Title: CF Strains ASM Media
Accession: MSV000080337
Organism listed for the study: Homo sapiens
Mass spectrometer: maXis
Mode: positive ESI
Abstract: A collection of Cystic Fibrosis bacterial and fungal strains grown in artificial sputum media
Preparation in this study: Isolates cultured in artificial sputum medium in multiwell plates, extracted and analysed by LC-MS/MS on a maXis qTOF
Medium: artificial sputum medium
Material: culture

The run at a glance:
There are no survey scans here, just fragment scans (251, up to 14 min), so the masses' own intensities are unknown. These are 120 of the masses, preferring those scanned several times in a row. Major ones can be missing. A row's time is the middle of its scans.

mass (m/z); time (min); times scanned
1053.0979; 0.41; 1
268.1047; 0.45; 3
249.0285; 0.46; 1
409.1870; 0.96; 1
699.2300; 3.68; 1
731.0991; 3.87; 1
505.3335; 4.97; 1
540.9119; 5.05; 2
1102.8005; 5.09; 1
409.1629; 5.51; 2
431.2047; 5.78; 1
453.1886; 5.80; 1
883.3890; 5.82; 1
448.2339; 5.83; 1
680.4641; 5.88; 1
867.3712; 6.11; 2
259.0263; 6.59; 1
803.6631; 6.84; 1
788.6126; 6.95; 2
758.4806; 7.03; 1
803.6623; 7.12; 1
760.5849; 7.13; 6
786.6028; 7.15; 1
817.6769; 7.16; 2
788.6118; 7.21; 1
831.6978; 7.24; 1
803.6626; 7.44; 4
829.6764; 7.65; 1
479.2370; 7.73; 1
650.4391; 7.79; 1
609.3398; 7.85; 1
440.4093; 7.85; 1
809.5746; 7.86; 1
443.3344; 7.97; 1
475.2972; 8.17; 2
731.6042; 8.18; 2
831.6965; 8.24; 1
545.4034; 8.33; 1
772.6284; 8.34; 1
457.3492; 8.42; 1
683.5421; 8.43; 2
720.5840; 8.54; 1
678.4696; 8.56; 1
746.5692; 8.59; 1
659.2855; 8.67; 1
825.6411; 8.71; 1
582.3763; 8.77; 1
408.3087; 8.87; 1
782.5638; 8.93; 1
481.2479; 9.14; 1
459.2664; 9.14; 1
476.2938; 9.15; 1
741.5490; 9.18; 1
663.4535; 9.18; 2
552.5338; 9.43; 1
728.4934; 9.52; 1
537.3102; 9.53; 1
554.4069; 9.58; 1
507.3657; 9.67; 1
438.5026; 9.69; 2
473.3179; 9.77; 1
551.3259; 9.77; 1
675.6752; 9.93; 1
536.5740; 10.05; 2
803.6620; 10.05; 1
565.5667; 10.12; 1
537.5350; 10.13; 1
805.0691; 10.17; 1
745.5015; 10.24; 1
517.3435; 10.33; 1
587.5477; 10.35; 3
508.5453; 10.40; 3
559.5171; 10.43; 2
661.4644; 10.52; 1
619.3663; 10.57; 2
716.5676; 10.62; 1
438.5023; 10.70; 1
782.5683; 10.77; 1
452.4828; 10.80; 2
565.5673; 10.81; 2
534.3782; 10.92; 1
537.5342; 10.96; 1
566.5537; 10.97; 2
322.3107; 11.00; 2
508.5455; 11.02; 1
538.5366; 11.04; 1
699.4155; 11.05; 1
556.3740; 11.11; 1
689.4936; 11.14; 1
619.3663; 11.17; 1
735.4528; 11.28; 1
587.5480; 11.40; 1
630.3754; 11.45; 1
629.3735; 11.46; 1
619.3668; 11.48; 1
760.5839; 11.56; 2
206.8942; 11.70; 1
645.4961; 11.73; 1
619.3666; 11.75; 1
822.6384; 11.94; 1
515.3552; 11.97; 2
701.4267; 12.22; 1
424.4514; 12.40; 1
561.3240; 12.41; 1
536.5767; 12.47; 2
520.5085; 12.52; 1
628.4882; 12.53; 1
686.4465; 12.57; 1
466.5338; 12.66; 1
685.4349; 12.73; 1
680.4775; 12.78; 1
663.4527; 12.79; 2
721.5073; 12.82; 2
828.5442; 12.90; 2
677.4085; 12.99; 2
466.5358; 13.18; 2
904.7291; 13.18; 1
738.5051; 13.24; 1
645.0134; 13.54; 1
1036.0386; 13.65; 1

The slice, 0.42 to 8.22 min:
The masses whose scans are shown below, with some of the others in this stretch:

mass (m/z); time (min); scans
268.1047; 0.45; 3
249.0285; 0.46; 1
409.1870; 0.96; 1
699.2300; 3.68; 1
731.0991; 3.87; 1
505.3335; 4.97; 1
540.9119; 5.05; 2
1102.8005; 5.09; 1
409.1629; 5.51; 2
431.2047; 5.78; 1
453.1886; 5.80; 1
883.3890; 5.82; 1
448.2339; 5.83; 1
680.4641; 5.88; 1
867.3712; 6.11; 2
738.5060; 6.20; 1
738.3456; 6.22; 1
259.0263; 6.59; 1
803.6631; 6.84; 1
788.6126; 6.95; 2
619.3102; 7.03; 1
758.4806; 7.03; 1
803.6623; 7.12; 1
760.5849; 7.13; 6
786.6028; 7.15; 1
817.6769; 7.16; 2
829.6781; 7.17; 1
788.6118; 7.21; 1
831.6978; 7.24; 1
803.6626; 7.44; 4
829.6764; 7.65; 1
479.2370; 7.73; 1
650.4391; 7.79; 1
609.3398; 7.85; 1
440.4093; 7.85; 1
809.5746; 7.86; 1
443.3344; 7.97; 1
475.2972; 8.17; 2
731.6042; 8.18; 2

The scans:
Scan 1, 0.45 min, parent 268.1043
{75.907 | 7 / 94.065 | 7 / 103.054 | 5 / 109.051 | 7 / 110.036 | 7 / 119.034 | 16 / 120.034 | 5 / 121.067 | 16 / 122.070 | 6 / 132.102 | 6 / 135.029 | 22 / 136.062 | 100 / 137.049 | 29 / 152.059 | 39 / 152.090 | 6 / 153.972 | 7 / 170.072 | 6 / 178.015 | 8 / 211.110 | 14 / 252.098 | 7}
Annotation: Likely Adenosine, Nc1ncnc2c1ncn2C1OC(CO)C(O)C1O (C10H13N5O4, [M+H]+). Class: Purine nucleosides.
Possible structures for C10H13N5O4 [M+H]+ (probability):
- Adenosine, Nc1ncnc2c1ncn2C1OC(CO)C(O)C1O: 0.78
- not listed: 0.22
Peak assignments:
- m/z 94.065 C6H8N+
- m/z 109.051 C4H5N4+
- m/z 135.029 C5H3N4O+
- m/z 136.062 C5H6N5+ protonated adenine

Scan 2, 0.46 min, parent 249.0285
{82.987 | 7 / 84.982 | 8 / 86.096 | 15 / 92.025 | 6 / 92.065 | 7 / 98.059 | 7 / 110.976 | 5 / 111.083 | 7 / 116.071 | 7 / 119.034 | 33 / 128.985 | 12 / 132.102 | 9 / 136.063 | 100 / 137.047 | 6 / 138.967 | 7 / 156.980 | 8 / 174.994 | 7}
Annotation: Low-mass fragments fit 116.071 C5H10NO2+. No formula scored well. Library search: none.

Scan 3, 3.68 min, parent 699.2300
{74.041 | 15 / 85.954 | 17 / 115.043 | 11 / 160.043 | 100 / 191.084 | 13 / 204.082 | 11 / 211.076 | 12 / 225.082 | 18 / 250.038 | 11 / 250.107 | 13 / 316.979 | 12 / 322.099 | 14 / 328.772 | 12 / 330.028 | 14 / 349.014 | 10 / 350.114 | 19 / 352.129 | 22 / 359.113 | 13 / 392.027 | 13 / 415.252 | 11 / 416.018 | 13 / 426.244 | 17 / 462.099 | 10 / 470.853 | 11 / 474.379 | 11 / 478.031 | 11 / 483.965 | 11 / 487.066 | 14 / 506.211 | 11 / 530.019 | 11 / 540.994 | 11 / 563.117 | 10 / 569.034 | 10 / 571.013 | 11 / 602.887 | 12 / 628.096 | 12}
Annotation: Likely CC1(C)SC(C(NC(=O)C(N)c2ccccc2)C(=O)NC(C(=O)NC2C(=O)N3C2SC(C)(C)C3C(=O)O)c2ccccc2)NC1C(=O)O or a close isomer (C32H38N6O8S2, [M+H]+).
Peak assignments:
- m/z 160.043 C6H10NO2S+
- m/z 204.082 C15H10N+
- m/z 416.018 C17H10N3O8S+
- m/z 478.031 C22H12N3O8S+

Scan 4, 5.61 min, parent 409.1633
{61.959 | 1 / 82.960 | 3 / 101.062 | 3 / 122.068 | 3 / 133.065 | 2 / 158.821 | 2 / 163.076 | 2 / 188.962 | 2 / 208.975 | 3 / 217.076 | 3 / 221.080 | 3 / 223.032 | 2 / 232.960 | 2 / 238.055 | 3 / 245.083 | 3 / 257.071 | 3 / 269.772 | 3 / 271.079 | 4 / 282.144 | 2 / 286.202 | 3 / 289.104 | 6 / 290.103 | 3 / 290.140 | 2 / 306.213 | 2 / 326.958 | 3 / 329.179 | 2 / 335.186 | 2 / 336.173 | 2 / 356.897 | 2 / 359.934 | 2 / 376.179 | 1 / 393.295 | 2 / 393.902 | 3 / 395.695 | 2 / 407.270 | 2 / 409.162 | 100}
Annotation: Ion formula probably C22H26NaO6+. This scan alone may not settle the call.

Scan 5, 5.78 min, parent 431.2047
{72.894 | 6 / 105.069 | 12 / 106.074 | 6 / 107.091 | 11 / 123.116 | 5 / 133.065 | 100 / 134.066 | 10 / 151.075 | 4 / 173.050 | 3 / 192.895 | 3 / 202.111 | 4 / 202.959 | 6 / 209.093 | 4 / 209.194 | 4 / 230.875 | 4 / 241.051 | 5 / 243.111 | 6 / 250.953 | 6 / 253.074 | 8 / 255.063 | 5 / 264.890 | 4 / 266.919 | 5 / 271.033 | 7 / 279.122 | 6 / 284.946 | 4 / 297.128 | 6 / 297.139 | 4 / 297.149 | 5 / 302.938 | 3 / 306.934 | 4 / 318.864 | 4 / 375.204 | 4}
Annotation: Ion formula probably C24H31O7+. This scan alone may not settle the call.
Peak assignments:
- m/z 105.069 C8H9+
- m/z 123.116 C9H15+
- m/z 133.065 C9H9O+
- m/z 151.075 C9H11O2+
- m/z 241.051 C14H9O4+
- m/z 255.063 C15H11O4+
- m/z 279.122 C15H19O5+
- m/z 297.128 C22H17O+
- m/z 297.149 C19H21O3+

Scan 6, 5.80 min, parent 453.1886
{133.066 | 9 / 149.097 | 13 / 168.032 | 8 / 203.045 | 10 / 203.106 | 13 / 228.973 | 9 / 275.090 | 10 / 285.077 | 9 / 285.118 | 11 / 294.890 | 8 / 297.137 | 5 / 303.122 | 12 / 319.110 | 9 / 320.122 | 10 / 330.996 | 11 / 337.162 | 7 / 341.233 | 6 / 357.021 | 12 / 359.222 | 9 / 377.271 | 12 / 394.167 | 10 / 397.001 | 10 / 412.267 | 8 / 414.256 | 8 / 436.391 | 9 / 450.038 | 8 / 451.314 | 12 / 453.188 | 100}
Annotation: Ion formula probably C24H30NaO7+. Another ion of the same compound would help confirm this.

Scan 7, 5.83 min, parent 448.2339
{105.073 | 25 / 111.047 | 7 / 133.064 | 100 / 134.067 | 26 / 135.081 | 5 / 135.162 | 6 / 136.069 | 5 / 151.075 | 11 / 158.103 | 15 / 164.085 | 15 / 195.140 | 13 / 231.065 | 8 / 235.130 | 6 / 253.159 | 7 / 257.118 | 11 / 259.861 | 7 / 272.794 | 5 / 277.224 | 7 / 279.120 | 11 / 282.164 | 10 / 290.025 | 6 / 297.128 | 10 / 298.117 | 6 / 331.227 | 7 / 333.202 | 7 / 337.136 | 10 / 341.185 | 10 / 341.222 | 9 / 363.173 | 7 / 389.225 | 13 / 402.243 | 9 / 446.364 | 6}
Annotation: Ion formula probably C24H34NO7+. Another ion of the same compound would help confirm this.
Peak assignments:
- m/z 133.064 C9H9O+
- m/z 135.081 C9H11O+
- m/z 151.075 C9H11O2+
- m/z 231.065 C13H11O4+
- m/z 253.159 C18H21O+
- m/z 257.118 C16H17O3+
- m/z 279.120 C15H19O5+
- m/z 331.227 C21H31O3+

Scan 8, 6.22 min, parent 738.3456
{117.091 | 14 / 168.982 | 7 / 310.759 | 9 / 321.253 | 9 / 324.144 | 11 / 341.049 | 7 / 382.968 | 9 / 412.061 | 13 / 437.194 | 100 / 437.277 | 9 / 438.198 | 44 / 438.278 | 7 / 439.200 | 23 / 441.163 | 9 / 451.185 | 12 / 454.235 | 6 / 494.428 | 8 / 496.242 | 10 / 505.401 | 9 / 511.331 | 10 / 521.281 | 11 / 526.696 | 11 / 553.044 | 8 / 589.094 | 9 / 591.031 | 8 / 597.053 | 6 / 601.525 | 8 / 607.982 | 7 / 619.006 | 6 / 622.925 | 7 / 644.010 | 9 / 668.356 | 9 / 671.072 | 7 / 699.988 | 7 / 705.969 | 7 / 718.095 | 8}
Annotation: Ranked ion formulas (unconfirmed): C33H57NO15P+ 0.20. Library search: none.

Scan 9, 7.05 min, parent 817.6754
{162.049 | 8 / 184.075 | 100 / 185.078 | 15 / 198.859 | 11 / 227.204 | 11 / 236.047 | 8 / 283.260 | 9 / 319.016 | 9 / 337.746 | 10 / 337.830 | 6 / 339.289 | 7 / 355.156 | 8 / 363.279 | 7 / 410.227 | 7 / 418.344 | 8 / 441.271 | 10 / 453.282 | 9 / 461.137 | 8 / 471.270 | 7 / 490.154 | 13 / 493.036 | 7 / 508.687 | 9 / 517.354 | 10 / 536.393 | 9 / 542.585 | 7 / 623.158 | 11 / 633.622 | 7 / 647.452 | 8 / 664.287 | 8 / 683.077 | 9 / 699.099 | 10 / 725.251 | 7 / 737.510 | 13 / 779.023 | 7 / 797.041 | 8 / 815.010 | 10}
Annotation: A weak lead: PC O-38:2, C46H90NO7P, [M+NH4]+. This scan alone may not settle the call.
Peak assignments:
- m/z 236.047 C11H11NO3P+
- m/z 339.289 C21H39O3+

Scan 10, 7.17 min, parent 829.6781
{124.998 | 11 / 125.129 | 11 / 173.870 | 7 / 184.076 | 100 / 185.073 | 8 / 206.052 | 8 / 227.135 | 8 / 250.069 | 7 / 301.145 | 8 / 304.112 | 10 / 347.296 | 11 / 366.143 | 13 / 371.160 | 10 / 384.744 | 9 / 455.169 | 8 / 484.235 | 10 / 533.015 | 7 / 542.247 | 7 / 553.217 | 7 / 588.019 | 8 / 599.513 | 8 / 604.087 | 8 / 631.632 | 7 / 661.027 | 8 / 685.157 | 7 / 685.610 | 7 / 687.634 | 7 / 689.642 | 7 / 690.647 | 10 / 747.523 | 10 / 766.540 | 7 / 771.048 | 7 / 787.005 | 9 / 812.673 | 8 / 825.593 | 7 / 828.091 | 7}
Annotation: Ion formula probably C47H94N2O7P+.
Peak assignments:
- m/z 124.998 C4HN2O3+
- m/z 184.076 C12H10NO+
- m/z 347.296 C23H39O2+
- m/z 599.513 C36H72O4P+
- m/z 690.647 C41H89NO4P+

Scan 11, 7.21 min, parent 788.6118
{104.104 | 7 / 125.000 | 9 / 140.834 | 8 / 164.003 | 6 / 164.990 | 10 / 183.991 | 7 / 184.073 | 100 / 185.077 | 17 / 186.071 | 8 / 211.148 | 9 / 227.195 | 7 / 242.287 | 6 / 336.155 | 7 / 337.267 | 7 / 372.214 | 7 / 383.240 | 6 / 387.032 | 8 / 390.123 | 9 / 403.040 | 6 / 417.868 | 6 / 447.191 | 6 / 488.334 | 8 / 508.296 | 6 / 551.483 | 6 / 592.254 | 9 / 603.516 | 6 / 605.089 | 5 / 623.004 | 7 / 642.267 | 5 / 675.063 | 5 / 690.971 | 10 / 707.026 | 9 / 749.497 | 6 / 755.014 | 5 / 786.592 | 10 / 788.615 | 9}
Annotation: C44H87NO8P+; most likely C44H86NO8P as [M+H]+. No structure assigned. Class: Glycerophospholipids.
Peak assignments:
- m/z 125.000 C2H6O4P+
- m/z 184.073 C5H15NO4P+
- m/z 336.155 C14H27NO6P+
- m/z 488.334 C22H51NO8P+
- m/z 788.615 C44H87NO8P+ precursor

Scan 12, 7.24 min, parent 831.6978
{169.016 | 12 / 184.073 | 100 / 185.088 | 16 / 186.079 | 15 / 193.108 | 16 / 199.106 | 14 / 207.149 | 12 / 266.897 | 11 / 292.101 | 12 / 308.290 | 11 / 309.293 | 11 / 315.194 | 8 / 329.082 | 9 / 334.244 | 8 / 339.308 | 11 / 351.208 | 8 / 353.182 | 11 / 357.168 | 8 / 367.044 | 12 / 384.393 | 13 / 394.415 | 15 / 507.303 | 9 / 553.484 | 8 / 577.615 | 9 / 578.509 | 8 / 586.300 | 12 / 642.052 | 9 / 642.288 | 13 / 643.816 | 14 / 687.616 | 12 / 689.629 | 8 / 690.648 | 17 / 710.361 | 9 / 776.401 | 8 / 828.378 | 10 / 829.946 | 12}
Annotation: Ion formula probably C47H96N2O7P+.
Peak assignments:
- m/z 184.073 C5H15NO4P+
- m/z 199.106 C9H15N2O3+
- m/z 207.149 C12H19N2O+
- m/z 309.293 C19H37N2O+
- m/z 353.182 C14H30N2O6P+
- m/z 690.648 C41H89NO4P+

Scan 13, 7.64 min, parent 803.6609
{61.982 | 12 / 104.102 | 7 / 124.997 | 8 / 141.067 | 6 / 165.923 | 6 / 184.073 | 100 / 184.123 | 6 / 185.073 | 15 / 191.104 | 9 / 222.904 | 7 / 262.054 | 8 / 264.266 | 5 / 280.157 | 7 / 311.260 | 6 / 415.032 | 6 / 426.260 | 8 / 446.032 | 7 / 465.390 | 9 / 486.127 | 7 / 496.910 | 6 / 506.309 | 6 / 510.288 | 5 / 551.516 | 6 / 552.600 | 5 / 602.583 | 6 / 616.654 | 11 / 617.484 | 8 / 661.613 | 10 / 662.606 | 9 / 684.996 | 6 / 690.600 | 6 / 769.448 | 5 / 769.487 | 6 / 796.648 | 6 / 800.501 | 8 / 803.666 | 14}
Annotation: C45H92N2O7P+; most likely C45H91N2O7P as [M+H]+. No structure assigned.
Peak assignments:
- m/z 124.997 C4HN2O3+
- m/z 184.073 C5H15NO4P+
- m/z 191.104 C7H15N2O4+
- m/z 426.260 C19H41NO7P+
- m/z 551.516 C34H67N2O3+
- m/z 602.583 C40H76NO2+
- m/z 662.606 C42H80NO4+
- m/z 803.666 C45H92N2O7P+ precursor

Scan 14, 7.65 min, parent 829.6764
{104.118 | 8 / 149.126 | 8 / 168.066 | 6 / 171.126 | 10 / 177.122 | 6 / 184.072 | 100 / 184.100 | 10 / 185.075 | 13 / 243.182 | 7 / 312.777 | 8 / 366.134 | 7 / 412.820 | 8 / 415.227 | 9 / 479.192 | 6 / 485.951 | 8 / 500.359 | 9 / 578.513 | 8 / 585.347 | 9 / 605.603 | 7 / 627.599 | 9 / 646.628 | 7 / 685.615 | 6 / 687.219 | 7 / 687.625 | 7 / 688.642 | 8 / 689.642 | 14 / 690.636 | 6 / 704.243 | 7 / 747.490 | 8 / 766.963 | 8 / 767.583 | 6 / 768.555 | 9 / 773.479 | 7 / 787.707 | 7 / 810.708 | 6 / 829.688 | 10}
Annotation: Ion formula probably C47H94N2O7P+.
Peak assignments:
- m/z 168.066 C8H10NO3+
- m/z 184.072 C5H15NO4P+
- m/z 578.513 C36H68NO4+
- m/z 829.688 C47H94N2O7P+ precursor

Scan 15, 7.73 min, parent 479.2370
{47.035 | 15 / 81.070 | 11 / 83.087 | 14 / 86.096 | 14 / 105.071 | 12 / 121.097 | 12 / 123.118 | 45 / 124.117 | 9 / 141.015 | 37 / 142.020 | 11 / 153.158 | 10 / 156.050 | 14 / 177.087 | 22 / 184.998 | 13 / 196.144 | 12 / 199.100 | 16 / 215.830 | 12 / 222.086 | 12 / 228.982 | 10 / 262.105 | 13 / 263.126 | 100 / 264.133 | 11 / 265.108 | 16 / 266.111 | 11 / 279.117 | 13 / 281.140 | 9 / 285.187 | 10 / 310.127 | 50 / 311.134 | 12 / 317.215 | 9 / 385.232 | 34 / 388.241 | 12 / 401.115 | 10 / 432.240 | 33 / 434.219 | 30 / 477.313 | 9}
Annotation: Low-mass fragments fit 123.118 C9H15+, 86.096 C5H12N+, 83.087 C6H11+. No formula scored well. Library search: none.

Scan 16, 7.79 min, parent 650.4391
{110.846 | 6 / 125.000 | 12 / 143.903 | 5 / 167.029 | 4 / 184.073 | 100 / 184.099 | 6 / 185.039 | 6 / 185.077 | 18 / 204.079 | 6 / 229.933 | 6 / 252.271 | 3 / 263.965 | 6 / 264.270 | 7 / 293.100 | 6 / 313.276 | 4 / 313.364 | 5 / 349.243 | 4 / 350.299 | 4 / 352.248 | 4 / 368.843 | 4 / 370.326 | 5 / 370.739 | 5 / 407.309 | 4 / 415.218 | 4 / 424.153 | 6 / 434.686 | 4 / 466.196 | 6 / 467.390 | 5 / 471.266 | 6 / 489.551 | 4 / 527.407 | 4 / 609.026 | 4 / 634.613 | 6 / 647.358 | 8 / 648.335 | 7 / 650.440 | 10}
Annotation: Probably PC 25:1;O, C33H64NO9P, as [M+H]+.
Peak assignments:
- m/z 125.000 C2H6O4P+
- m/z 184.073 C5H15NO4P+
- m/z 204.079 C8H15NO3P+
- m/z 264.270 C18H34N+
- m/z 650.440 C33H65NO9P+ precursor

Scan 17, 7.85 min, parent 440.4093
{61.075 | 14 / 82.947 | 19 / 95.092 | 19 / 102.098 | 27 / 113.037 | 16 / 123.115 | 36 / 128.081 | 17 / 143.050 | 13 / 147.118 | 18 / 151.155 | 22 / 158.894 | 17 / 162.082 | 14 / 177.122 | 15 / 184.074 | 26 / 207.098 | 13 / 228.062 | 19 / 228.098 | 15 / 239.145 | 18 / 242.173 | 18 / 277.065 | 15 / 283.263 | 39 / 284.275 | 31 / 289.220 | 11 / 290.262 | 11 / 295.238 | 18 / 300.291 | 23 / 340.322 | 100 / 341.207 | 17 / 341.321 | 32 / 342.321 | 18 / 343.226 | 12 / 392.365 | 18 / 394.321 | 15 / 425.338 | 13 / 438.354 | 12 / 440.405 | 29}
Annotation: Ion formula probably C27H54NO3+. This scan alone may not settle the call. Much of the strong signal is not assigned to this ion.

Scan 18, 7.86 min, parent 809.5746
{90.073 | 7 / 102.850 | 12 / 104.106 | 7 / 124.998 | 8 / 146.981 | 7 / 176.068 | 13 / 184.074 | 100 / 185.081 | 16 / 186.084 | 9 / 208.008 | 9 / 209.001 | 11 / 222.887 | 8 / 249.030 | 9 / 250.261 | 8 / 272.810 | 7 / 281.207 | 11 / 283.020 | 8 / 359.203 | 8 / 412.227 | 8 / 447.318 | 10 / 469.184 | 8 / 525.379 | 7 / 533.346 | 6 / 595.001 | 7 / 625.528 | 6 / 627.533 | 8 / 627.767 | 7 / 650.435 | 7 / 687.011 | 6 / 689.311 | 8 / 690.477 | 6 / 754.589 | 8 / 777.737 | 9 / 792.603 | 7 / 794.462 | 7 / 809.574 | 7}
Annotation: C42H83NO11P+; most likely C42H82NO11P as [M+H]+. No structure assigned. The selected precursor is its M+1 isotope peak.

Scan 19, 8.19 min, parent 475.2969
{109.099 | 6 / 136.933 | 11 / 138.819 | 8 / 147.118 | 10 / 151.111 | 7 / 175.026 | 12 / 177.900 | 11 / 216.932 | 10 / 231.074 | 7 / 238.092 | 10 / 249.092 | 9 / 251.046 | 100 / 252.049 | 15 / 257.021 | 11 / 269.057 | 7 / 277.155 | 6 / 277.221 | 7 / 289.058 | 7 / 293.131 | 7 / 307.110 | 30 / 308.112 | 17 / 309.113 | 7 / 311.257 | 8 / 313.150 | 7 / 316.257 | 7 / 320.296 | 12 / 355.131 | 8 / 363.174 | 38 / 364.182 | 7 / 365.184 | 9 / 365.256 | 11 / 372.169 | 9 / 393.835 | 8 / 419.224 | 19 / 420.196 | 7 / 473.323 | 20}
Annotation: Ion formula probably C28H44O4P+. Class: Organic phosphoric acids and derivatives.
Possible structures for C28H43O4P [M+H]+ (probability):
- CC(C)(C)CC(C)(C)c1ccc(OP(=O)(O)Oc2ccc(C(C)(C)CC(C)(C)C)cc2)cc1: 0.32
- bis(4-tert-butylphenyl) 2-ethylhexyl phosphate, CCCCC(CC)COP(=O)(Oc1ccc(C(C)(C)C)cc1)Oc1ccc(C(C)(C)C)cc1: 0.12
- bis(4-octylphenyl) hydrogen phosphate, CCCCCCCCc1ccc(OP(=O)(O)Oc2ccc(CCCCCCCC)cc2)cc1: 0.05
- bis(2,4-ditert-butylphenyl) hydrogen phosphate, CC(C)(C)c1ccc(OP(=O)(O)Oc2ccc(C(C)(C)C)cc2C(C)(C)C)c(C(C)(C)C)c1: 0.05
- bis[4-(2-methylheptan-2-yl)phenyl] hydrogen phosphate, CCCCCC(C)(C)c1ccc(OP(=O)(O)Oc2ccc(C(C)(C)CCCCC)cc2)cc1: 0.03
- not listed: 0.43
Peak assignments:
- m/z 147.118 C11H15+
- m/z 151.111 C10H15O+
- m/z 251.046 C12H12O4P+
- m/z 277.155 C13H26O4P+
- m/z 293.131 C16H22O3P+
- m/z 307.110 C16H20O4P+
- m/z 363.174 C20H28O4P+

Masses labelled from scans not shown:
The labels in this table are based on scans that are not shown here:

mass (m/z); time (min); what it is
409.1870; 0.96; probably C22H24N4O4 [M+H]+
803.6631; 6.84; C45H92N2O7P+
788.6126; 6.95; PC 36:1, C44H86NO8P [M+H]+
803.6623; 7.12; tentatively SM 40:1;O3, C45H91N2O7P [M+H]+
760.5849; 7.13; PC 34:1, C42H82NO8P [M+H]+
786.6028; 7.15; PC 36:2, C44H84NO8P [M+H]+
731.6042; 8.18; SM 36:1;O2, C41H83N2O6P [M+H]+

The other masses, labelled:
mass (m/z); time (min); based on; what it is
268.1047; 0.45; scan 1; likely Adenosine, C10H13N5O4 [M+H]+
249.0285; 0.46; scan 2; no label
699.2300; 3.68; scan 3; likely CC1(C)SC(C(NC(=O)C(N)c2ccccc2)C(=O)NC(C(=O)NC2C(=O)N3C2SC(C)(C)C3C(=O)O)c2ccccc2)NC1C(=O)O or an isomer, C32H38N6O8S2 [M+H]+
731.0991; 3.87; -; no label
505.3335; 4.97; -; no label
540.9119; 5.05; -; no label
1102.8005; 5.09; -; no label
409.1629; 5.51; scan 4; tentatively C22H26NaO6+
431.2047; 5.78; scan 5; tentatively C24H31O7+
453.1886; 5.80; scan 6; tentatively C24H30NaO7+
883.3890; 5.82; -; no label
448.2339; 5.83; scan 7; tentatively C24H34NO7+
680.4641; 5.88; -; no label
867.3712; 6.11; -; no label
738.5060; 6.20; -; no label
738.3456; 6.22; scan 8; no label
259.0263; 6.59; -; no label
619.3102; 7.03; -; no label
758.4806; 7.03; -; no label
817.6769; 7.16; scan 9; tentatively PC O-38:2, C46H90NO7P [M+NH4]+
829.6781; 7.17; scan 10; tentatively C47H94N2O7P+
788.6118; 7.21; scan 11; probably C44H86NO8P [M+H]+
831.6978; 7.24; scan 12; tentatively C47H96N2O7P+
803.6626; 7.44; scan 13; probably C45H91N2O7P [M+H]+
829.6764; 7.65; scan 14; tentatively C47H94N2O7P+
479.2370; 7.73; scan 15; no label
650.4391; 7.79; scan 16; likely PC 25:1;O, C33H64NO9P [M+H]+
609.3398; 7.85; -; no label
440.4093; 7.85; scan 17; tentatively C27H54NO3+ (the spectrum may be mixed)
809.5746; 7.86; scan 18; perhaps an isotope peak of C42H83NO11P+
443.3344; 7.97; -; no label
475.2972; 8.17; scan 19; tentatively C28H44O4P+